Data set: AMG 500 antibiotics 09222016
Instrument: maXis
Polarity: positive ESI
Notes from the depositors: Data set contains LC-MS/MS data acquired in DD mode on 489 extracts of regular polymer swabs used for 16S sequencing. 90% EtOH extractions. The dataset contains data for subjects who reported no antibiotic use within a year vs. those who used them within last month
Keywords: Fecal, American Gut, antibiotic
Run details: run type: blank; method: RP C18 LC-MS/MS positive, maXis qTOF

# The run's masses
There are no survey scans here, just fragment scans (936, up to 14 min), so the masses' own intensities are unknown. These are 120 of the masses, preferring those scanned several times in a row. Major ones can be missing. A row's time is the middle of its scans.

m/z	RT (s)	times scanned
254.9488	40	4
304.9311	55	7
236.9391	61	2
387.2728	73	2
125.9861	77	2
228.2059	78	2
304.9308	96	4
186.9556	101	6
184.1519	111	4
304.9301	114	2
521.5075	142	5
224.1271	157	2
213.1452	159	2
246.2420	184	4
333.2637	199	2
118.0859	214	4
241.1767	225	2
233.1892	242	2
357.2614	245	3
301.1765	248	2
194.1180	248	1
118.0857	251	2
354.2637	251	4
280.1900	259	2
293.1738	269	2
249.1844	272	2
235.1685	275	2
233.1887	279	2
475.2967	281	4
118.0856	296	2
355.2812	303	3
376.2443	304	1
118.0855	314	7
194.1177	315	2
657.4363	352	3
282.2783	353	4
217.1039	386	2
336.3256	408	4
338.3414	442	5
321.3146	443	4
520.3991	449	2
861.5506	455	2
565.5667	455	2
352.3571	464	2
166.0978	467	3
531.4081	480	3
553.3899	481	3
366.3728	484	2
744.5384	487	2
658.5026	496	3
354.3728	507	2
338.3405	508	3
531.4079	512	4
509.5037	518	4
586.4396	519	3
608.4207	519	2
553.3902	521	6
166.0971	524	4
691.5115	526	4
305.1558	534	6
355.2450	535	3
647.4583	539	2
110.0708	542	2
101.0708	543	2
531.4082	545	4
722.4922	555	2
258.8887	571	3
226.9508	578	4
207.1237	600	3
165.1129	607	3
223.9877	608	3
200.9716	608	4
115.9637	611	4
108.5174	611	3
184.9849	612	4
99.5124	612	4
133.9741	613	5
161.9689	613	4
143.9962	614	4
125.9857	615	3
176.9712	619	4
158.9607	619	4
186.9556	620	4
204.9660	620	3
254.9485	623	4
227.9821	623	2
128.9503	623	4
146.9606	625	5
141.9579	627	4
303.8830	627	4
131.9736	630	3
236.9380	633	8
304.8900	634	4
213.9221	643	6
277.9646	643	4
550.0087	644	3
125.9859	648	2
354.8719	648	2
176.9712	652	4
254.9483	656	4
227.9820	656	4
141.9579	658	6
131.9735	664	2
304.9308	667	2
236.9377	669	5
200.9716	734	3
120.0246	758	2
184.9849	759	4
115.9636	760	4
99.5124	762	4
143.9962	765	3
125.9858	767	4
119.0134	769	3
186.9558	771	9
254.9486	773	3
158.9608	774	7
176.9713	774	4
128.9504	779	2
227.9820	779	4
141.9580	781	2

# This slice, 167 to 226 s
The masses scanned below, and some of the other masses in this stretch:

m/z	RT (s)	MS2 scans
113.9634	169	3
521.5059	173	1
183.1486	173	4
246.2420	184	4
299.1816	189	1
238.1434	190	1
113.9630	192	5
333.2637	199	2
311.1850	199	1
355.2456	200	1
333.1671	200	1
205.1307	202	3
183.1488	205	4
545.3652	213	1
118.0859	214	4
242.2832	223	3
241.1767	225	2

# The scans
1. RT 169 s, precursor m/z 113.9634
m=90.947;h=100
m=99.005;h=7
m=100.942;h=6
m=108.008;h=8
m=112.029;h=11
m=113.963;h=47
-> Probably not a sample metabolite as such: iron adduct ion, FeC2H4NO+. This scan alone may not settle the call. Confidence 0.92.

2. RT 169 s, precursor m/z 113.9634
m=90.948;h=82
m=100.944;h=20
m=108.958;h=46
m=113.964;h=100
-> Probably not a sample metabolite as such: iron adduct ion, FeC2H4NO+. This scan alone may not settle the call. Confidence 0.92.

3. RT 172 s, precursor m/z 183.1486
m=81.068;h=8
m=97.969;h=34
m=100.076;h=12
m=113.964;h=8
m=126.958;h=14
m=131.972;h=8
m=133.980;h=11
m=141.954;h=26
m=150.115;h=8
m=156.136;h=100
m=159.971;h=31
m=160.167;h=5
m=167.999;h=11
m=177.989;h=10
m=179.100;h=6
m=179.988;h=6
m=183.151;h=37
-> Ion formula C10H19N2O+; adduct and structure open. This scan alone may not settle the call. Some main peaks are unassigned, so the spectrum may be mixed.

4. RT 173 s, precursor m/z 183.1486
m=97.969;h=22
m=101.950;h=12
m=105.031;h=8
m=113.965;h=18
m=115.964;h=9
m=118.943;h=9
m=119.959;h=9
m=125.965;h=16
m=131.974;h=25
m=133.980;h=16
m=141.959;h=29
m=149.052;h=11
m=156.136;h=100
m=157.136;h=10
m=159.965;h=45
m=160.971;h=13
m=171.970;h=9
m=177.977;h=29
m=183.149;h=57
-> Ion formula C10H19N2O+; adduct and structure open. This scan alone may not settle the call. Some main peaks are unassigned, so the spectrum may be mixed.

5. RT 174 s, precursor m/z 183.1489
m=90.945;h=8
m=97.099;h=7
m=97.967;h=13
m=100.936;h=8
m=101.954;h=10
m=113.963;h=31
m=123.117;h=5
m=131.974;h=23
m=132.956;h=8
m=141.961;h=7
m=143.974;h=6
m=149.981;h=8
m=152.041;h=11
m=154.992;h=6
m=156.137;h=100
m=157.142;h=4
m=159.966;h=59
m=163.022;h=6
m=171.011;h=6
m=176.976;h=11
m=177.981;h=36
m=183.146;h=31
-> Ion C10H19N2O+, likely [M+H]+ of C10H18N2O; structure open. Some main peaks are unassigned, so the spectrum may be mixed.

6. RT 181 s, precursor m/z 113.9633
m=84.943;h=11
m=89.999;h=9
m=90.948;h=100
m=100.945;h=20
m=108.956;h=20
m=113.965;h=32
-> Probably not a sample metabolite as such: iron adduct ion, FeC2H4NO+. This scan alone may not settle the call. Confidence 0.95.

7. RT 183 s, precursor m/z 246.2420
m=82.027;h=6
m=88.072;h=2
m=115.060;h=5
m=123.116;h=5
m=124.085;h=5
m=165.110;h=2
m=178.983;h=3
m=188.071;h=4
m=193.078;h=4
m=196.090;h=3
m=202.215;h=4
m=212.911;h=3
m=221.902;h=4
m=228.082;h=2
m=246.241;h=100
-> Ion formula C14H32NO2+; adduct and structure open. This scan alone may not settle the call.

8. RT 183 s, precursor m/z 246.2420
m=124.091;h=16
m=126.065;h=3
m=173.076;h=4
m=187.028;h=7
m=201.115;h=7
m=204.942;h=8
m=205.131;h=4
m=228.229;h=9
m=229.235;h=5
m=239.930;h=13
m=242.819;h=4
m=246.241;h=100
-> Ion formula C14H32NO2+; adduct and structure open. This scan alone may not settle the call.

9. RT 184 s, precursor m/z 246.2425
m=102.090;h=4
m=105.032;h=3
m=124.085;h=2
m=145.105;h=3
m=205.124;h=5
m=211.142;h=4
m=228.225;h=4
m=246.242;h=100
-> Ion formula probably C14H32NO2+.

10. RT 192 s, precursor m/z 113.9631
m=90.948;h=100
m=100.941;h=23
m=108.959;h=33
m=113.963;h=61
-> Reads as inorganic or metal-containing ion. Confidence 0.80.

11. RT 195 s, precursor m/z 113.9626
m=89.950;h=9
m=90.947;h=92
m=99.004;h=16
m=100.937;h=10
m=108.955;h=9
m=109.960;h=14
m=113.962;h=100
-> Reads as inorganic or metal-containing ion. Confidence 0.80.

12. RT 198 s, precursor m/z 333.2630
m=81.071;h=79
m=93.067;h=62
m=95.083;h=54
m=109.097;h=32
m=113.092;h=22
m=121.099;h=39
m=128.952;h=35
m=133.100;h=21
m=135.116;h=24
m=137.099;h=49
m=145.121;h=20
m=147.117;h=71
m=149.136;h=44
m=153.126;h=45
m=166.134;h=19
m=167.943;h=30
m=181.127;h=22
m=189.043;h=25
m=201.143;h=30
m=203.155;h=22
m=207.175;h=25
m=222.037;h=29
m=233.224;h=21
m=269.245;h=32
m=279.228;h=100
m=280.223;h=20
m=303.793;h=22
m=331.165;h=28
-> Ion formula probably C18H37O5+. This scan alone may not settle the call.

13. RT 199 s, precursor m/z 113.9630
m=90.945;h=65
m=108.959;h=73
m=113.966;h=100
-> Reads as inorganic or metal-containing ion. This scan alone may not settle the call. Confidence 0.76.

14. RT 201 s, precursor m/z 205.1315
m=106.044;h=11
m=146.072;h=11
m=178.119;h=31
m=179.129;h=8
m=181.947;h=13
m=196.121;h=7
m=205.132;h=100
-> Ion formula C10H18N2NaO+; adduct and structure open. This ion alone may not settle the call.

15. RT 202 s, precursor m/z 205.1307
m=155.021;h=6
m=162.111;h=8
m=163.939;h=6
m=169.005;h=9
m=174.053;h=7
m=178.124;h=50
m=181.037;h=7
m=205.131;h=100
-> Ion formula C10H18N2NaO+; adduct and structure open. This ion alone may not settle the call.

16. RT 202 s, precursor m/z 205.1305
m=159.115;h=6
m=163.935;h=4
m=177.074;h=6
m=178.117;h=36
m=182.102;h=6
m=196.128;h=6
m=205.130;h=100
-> Ion formula probably C10H18N2NaO+. This scan alone may not settle the call.

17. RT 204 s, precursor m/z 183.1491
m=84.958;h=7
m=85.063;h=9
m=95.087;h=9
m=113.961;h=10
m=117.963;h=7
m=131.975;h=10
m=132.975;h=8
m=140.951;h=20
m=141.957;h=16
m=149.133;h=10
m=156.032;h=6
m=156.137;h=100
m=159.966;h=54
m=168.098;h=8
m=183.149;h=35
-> Ion C10H19N2O+, likely [M+H]+ of C10H18N2O; structure open. This scan alone may not settle the call. Confidence 0.86.
Fragment ions: 156.137: C9H18NO+; 183.149: C10H19N2O+ (precursor)

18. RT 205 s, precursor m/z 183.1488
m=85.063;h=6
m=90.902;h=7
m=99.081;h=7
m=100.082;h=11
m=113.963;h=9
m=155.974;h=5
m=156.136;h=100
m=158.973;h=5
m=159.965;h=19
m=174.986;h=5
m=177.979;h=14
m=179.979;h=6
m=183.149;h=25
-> Ion formula C10H19N2O+; adduct and structure open. This scan alone may not settle the call. Some main peaks are unassigned, so the spectrum may be mixed.

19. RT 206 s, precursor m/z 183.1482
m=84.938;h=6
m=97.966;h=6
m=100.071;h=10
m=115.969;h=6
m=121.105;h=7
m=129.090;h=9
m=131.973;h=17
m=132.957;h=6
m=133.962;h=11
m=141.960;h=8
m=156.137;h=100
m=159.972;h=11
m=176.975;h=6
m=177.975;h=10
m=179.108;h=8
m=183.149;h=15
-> Ion C10H19N2O+, likely [M+H]+ of C10H18N2O; structure open. This scan alone may not settle the call. Confidence 0.86.
Fragment ions: 156.137: C9H18NO+; 183.149: C10H19N2O+ (precursor)

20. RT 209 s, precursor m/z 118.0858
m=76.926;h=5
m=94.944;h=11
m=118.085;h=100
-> Ion formula probably C5H12NO2+. This scan alone may not settle the call.

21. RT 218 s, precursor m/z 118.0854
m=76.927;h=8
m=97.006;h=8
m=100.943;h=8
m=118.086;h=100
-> Ion formula probably C5H12NO2+. This scan alone may not settle the call.

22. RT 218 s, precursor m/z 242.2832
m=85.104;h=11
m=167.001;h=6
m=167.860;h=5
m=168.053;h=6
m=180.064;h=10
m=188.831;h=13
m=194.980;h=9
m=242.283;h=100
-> Ion formula probably C16H36N+. This scan alone may not settle the call.

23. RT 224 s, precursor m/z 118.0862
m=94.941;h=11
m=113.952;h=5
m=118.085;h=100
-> Ion formula probably C5H12NO2+. This scan alone may not settle the call.

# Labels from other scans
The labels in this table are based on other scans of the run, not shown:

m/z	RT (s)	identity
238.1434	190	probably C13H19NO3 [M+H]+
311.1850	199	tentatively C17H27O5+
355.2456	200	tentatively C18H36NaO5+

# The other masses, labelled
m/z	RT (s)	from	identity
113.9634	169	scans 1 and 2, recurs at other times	probably an iron adduct ion (perhaps background, or a peak's tail)
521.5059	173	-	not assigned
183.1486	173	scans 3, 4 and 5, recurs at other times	probably C10H18N2O [M+H]+ (the spectrum may be mixed) (perhaps background, or a peak's tail)
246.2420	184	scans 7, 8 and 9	probably C14H32NO2+
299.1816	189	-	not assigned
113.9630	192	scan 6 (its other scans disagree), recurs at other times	probably an iron adduct ion (perhaps background, or a peak's tail)
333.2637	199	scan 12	tentatively C18H37O5+
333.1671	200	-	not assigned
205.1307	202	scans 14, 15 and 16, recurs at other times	probably C10H18N2NaO+ (perhaps background, or a peak's tail)
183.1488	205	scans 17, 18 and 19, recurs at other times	probably C10H18N2O [M+H]+ (perhaps background, or a peak's tail)
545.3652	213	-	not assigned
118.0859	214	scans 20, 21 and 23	tentatively C5H12NO2+
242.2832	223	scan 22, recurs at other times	tentatively C16H36N+ (perhaps background, or a peak's tail)
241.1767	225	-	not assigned